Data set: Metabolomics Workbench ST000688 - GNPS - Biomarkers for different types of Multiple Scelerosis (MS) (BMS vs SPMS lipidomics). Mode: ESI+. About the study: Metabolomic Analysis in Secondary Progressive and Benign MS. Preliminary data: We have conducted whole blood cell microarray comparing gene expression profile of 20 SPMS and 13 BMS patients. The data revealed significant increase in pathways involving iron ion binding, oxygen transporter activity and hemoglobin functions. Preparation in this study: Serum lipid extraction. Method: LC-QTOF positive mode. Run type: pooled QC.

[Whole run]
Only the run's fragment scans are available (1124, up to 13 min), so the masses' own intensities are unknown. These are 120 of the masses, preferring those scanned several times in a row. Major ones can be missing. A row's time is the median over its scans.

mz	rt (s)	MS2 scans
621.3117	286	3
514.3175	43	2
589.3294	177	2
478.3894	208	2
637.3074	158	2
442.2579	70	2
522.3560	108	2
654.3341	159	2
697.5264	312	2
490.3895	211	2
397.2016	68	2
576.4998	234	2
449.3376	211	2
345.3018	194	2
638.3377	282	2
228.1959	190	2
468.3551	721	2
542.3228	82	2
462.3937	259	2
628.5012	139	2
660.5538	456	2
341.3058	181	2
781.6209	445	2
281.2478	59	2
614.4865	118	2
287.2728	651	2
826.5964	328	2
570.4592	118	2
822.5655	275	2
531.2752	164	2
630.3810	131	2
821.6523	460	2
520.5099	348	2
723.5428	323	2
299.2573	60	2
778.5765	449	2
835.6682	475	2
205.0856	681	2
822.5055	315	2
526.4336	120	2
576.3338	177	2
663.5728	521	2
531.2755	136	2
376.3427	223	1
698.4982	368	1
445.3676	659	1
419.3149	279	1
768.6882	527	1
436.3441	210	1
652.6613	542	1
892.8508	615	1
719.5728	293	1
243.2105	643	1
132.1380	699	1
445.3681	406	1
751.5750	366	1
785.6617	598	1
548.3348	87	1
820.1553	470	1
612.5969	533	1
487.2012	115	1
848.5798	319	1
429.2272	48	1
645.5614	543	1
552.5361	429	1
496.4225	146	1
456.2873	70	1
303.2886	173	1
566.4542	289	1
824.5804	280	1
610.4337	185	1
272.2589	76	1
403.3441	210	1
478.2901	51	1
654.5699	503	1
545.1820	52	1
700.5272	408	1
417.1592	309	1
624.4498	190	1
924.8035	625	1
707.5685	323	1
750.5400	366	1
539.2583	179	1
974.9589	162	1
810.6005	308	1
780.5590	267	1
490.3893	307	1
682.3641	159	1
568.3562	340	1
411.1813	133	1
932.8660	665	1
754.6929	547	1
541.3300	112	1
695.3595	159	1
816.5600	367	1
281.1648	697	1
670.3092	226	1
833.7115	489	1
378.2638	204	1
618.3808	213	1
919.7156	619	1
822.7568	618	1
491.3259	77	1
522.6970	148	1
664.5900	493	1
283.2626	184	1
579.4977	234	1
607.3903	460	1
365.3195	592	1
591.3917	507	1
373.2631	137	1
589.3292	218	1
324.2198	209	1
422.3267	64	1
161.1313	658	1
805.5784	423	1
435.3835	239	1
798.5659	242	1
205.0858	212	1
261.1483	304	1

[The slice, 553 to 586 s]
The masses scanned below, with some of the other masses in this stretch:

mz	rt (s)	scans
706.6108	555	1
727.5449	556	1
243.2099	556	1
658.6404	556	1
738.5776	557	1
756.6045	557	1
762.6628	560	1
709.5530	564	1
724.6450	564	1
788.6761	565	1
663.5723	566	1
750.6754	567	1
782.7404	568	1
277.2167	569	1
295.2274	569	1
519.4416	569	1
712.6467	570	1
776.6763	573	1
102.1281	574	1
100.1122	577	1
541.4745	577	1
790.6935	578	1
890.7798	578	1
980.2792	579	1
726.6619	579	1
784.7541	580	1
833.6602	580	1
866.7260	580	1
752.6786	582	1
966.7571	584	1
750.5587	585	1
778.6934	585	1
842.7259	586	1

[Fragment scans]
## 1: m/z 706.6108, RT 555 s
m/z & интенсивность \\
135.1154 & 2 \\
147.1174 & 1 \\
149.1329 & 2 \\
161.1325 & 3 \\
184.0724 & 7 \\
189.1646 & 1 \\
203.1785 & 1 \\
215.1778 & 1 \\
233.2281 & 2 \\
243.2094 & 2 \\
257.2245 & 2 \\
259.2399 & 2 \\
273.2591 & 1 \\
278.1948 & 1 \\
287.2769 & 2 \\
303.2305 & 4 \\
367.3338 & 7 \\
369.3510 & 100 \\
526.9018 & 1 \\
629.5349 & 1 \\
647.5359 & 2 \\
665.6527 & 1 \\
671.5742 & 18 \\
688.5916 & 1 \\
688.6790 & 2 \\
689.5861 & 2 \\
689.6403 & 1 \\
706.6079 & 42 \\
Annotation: Lipid CE 20:4;O (C47H76O3, [M+NH4]+); chains and positions are not fixed.
Annotated peaks:
706.6079: C47H80NO3+ precursor
671.5742: C47H75O2+
369.3510: C27H45+
367.3338: C27H43+

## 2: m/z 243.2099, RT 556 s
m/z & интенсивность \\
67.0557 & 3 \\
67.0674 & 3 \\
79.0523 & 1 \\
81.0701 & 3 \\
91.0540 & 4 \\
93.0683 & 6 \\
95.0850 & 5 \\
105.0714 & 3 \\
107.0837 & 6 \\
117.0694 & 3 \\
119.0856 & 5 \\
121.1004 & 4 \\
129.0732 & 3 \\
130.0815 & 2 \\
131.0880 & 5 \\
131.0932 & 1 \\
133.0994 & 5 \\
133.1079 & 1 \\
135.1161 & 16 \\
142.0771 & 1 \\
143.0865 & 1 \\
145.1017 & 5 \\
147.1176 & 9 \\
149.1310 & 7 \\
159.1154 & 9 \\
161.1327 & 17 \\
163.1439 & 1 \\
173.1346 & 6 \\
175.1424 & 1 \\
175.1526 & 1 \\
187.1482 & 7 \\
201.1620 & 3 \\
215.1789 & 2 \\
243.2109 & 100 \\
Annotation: Tentative composition C18H27+. This scan alone may not settle the call.
Annotated peaks:
243.2109: C18H27+ precursor
215.1789: C16H23+
187.1482: C14H19+
161.1327: C12H17+
147.1176: C11H15+
145.1017: C11H13+
143.0865: C11H11+
135.1161: C10H15+
121.1004: C9H13+
119.0856: C9H11+
117.0694: C9H9+
95.0850: C7H11+
91.0540: C7H7+
81.0701: C6H9+

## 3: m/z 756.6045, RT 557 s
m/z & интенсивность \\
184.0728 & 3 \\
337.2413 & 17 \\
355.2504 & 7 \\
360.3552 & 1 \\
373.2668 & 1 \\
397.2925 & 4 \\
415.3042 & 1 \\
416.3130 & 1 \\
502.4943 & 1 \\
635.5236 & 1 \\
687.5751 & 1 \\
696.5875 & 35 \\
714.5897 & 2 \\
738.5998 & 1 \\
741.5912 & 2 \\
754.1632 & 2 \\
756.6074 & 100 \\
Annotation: Formula candidates: C43H82NO9+ 0.10.

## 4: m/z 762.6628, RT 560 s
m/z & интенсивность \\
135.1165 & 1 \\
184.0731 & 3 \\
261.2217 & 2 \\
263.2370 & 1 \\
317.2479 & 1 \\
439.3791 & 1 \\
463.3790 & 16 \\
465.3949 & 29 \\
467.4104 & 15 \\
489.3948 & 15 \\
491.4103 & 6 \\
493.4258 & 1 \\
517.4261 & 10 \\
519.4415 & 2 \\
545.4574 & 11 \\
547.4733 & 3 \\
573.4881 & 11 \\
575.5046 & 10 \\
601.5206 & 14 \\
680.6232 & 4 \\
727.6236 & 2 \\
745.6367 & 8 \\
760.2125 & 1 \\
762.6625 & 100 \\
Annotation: Level 3: TG 44:3 | C47H84O6 | [M+NH4]+.
Annotated peaks:
762.6625: C47H88NO6+ precursor
745.6367: C47H85O6+
727.6236: C47H83O5+
601.5206: C39H69O4+
575.5046: C37H67O4+
573.4881: C37H65O4+
547.4733: C35H63O4+
545.4574: C35H61O4+
519.4415: C33H59O4+
517.4261: C33H57O4+
491.4103: C31H55O4+
489.3948: C31H53O4+
467.4104: C29H55O4+
465.3949: C29H53O4+
463.3790: C29H51O4+
263.2370: C18H31O+
261.2217: C18H29O+

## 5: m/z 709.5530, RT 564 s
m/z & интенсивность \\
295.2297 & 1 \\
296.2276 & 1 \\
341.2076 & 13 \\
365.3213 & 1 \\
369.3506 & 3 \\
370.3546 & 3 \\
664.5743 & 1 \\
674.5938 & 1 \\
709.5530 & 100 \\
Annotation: Likely formula C47H74O3 ([M+Na]+, ion C47H74NaO3+). Class: Steroids and steroid derivatives. This scan alone may not settle the call.
Annotated peaks:
709.5530: C47H74NaO3+ precursor
365.3213: C27H41+
341.2076: C20H30NaO3+

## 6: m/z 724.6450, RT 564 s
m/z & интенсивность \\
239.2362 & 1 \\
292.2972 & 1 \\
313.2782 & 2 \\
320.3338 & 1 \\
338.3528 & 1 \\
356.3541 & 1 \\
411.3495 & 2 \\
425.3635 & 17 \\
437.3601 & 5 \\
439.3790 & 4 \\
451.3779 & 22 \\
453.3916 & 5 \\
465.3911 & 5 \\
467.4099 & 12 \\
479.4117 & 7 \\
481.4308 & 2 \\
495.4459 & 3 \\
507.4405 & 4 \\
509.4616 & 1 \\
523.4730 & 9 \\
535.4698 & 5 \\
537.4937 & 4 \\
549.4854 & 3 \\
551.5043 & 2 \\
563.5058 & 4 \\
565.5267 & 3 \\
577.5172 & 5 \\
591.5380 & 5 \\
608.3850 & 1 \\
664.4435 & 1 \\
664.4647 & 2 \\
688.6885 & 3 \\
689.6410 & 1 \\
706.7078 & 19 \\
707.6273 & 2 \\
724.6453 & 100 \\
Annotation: Ion formula C44H86NO6+; adduct and structure open. Class: Glycerolipids.
Annotated peaks:
724.6453: C44H86NO6+ precursor
577.5172: C37H69O4+
563.5058: C36H67O4+
551.5043: C35H67O4+
549.4854: C35H65O4+
535.4698: C34H63O4+
523.4730: C33H63O4+
507.4405: C32H59O4+
479.4117: C30H55O4+
467.4099: C29H55O4+
465.3911: C29H53O4+
453.3916: C28H53O4+
451.3779: C28H51O4+
439.3790: C27H51O4+
437.3601: C27H49O4+
425.3635: C26H49O4+
356.3541: C22H46NO2+
239.2362: C16H31O+

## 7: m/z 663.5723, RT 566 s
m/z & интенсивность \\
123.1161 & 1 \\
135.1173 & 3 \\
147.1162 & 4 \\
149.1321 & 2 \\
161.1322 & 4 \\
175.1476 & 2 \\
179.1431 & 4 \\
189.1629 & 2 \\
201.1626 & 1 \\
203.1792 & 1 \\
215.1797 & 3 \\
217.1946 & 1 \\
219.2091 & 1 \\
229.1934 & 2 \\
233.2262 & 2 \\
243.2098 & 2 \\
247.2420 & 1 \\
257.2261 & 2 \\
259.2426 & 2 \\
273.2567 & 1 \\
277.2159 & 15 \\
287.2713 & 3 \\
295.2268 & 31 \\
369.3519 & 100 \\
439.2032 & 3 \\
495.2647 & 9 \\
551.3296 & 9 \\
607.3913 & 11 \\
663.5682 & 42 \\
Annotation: Likely formula C45H74O3 ([M+H]+, ion C45H75O3+). Class: Steroids and steroid derivatives.
Chance of each structure for C45H74O3 [M+H]+:
CCCCCc1oc(CCCCCCC(=O)OC2CCC3(C)C(=CCC4C3CCC3(C)C(C(C)CCCC(C)C)CCC43)C2)c(C)c1C 0.14
none of these 0.86
Annotated peaks:
663.5682: C45H75O3+ precursor
369.3519: C27H45+
295.2268: C18H31O3+
277.2159: C18H29O2+
161.1322: C12H17+
147.1162: C11H15+

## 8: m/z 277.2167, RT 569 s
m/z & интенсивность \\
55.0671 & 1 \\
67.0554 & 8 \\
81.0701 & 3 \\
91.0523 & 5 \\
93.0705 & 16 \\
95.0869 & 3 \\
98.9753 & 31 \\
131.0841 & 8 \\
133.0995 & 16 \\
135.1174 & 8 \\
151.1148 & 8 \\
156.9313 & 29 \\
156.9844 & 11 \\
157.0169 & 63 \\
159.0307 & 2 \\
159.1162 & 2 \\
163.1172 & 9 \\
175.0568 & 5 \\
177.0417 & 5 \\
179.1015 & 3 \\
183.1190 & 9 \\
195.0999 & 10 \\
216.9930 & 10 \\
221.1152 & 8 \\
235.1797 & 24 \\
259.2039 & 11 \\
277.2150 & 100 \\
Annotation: Tentative composition C18H29O2+. Some main peaks are unassigned, so the spectrum may be mixed.

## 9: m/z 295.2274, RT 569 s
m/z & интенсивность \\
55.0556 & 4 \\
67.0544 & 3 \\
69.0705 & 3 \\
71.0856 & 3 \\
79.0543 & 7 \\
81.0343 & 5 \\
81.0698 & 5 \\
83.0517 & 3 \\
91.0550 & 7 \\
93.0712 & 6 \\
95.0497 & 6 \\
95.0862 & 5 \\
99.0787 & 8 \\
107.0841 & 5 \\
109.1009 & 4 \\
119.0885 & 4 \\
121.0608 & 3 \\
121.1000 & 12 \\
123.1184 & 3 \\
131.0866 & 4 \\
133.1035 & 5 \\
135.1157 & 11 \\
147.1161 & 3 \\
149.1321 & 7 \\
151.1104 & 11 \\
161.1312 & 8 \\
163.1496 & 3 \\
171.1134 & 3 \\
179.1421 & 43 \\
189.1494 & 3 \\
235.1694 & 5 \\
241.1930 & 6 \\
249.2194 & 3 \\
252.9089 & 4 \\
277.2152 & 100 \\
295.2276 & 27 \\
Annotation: [M+H]+ of C18H30O3. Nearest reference: FA 18:3;O; the fit is partial. Only the carbons, unsaturation and extra oxygens of the chain are known. Belongs to fatty acid.
Annotated peaks:
295.2276: C18H31O3+ precursor
277.2152: C18H29O2+
249.2194: C17H29O+
235.1694: C15H23O2+
179.1421: C12H19O+
161.1312: C12H17+
149.1321: C11H17+
147.1161: C11H15+
135.1157: C10H15+
121.1000: C9H13+
109.1009: C8H13+
95.0862: C7H11+
91.0550: C7H7+
81.0698: C6H9+
79.0543: C6H7+

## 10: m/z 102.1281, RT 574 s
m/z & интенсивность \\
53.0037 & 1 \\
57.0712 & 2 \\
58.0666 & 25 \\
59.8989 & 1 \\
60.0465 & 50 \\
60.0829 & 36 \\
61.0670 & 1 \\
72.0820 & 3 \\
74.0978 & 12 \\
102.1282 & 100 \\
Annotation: Tentative composition C6H16N+.

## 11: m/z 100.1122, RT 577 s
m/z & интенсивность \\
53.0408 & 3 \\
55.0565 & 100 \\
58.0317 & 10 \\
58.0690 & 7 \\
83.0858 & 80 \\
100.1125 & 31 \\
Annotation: Tentative composition C6H14N+. This spectrum alone may not be enough to confirm it.

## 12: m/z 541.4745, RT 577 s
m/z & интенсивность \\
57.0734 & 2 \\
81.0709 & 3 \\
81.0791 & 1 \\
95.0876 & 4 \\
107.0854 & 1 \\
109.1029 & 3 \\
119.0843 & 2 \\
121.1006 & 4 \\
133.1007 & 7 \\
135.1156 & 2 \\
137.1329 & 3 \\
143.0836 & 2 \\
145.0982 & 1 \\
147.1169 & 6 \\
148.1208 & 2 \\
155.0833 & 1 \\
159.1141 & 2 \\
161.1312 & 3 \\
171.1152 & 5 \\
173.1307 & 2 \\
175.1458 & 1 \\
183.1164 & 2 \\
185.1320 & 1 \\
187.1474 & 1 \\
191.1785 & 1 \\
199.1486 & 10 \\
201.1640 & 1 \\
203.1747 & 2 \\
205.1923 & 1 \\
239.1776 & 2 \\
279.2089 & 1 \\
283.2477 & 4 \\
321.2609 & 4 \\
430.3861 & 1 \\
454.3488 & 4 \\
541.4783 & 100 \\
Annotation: Formula candidates: C35H61N2O2+ 0.41. By mass alone: 147.1169 C11H15+, 137.1329 C10H17+, 133.1007 C10H13+, 121.1006 C9H13+, 107.0854 C8H11+, 81.0709 C6H9+.

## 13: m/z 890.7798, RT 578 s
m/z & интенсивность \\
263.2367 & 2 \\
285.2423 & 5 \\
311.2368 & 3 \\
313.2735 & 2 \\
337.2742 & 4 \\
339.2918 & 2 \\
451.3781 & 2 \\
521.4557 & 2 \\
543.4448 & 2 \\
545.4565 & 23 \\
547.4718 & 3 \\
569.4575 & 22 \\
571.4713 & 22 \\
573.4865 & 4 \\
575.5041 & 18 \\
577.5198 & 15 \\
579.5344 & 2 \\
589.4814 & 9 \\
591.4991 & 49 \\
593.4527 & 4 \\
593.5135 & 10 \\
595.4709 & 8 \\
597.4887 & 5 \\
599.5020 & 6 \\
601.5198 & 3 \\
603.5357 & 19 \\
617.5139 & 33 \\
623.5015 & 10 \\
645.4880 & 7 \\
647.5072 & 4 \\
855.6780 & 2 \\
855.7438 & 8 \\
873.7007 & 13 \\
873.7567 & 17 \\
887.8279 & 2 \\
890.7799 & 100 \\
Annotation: Likely formula C55H100O7 ([M+NH4]+, ion C55H104NO7+). Class: Glycerolipids.
Annotated peaks:
890.7799: C55H104NO7+ precursor
873.7567: C55H101O7+
855.7438: C55H99O6+
617.5139: C39H69O5+
603.5357: C39H71O4+
601.5198: C39H69O4+
593.5135: C37H69O5+
591.4991: C37H67O5+
589.4814: C37H65O5+
579.5344: C37H71O4+
577.5198: C37H69O4+
575.5041: C37H67O4+
573.4865: C37H65O4+
547.4718: C35H63O4+
545.4565: C35H61O4+
521.4557: C33H61O4+
451.3781: C28H51O4+
337.2742: C21H37O3+
313.2735: C19H37O3+
311.2368: C22H31O+
285.2423: C17H33O3+
263.2367: C18H31O+

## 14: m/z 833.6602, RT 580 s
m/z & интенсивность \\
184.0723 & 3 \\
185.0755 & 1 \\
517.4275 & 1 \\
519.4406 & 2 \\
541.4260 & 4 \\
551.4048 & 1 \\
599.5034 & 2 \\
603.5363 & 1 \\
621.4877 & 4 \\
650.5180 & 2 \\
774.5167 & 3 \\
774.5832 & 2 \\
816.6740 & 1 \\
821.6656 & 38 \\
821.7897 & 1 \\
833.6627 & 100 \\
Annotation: Tentative composition C52H90NaO6+.

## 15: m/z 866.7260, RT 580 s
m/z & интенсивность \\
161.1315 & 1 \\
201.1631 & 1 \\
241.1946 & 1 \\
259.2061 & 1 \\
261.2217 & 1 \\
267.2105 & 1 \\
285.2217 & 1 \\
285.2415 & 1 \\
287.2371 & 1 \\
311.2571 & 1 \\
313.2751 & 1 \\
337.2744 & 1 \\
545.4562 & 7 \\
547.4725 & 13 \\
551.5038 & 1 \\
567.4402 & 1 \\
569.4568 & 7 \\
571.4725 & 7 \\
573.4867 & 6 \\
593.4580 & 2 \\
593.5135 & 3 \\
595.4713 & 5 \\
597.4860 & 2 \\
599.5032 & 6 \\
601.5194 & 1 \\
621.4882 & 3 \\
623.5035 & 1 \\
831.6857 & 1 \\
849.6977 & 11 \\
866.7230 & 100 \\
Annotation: [M+NH4]+ of TG 52:7, C55H92O6 (rule-based lipid annotation).
Annotated peaks:
866.7230: C55H96NO6+ precursor
849.6977: C55H93O6+
831.6857: C55H91O5+
623.5035: C41H67O4+
621.4882: C41H65O4+
601.5194: C39H69O4+
599.5032: C39H67O4+
597.4860: C39H65O4+
595.4713: C39H63O4+
593.5135: C37H69O5+
593.4580: C39H61O4+
573.4867: C37H65O4+
571.4725: C37H63O4+
569.4568: C37H61O4+
567.4402: C37H59O4+
551.5038: C35H67O4+
547.4725: C35H63O4+
545.4562: C35H61O4+
337.2744: C21H37O3+
313.2751: C19H37O3+
311.2571: C19H35O3+
287.2371: C20H31O+
285.2415: C17H33O3+
285.2217: C20H29O+
267.2105: C20H27+
261.2217: C18H29O+
259.2061: C18H27O+
241.1946: C18H25+
201.1631: C15H21+
161.1315: C12H17+

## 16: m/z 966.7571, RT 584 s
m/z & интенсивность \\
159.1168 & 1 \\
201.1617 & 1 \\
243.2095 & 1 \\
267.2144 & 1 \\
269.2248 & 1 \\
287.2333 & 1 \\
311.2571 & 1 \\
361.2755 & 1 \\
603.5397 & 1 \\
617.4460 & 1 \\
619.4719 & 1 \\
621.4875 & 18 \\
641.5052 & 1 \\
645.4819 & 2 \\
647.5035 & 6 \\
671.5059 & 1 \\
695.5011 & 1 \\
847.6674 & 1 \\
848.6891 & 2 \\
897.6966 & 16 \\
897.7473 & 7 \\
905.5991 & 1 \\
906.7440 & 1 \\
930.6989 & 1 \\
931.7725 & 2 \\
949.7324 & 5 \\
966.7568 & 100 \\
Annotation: Lipid: TG 60:13 (C63H96O6, [M+NH4]+).
Annotated peaks:
966.7568: C63H100NO6+ precursor
949.7324: C63H97O6+
897.6966: C59H93O6+
848.6891: C58H90NO3+
695.5011: C47H67O4+
671.5059: C45H67O4+
647.5035: C43H67O4+
621.4875: C41H65O4+
311.2571: C19H35O3+
269.2248: C20H29+

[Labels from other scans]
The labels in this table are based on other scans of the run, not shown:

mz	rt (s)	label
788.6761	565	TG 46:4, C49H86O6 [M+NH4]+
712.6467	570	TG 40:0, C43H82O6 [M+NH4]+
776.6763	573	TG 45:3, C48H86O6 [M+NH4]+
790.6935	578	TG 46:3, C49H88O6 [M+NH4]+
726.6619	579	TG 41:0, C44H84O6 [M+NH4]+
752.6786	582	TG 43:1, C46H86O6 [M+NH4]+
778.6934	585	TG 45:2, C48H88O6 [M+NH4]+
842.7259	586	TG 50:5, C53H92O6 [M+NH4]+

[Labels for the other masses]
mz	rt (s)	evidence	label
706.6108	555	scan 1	CE 20:4;O, C47H76O3 [M+NH4]+
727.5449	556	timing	probably [M+K]+ of the molecule that gives 706.6108 (CE 20:4;O)
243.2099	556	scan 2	tentatively C18H27+
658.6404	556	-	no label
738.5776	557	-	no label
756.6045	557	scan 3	no label
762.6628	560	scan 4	TG 44:3, C47H84O6 [M+NH4]+
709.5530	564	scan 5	probably C47H74O3 [M+Na]+
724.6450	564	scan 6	C44H86NO6+
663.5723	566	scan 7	probably C45H74O3 [M+H]+
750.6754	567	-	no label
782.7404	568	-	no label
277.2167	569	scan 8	tentatively C18H29O2+ (the spectrum may be mixed)
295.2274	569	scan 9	tentatively FA 18:3;O or an isomer, C18H30O3 [M+H]+
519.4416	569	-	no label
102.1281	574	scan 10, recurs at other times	tentatively C6H16N+ (perhaps background, or a peak's tail)
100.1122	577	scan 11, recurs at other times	tentatively C6H14N+ (perhaps background, or a peak's tail)
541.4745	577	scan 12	no label
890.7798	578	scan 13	probably C55H100O7 [M+NH4]+
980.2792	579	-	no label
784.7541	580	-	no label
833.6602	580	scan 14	tentatively C52H90NaO6+
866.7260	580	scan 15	TG 52:7, C55H92O6 [M+NH4]+
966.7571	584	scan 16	TG 60:13, C63H96O6 [M+NH4]+
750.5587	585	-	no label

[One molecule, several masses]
- At 555 s, 2 masses probably come from one molecule, CE 20:4;O (C47H76O3): 706.6108 [M+NH4]+ and 727.5449 [M+K]+.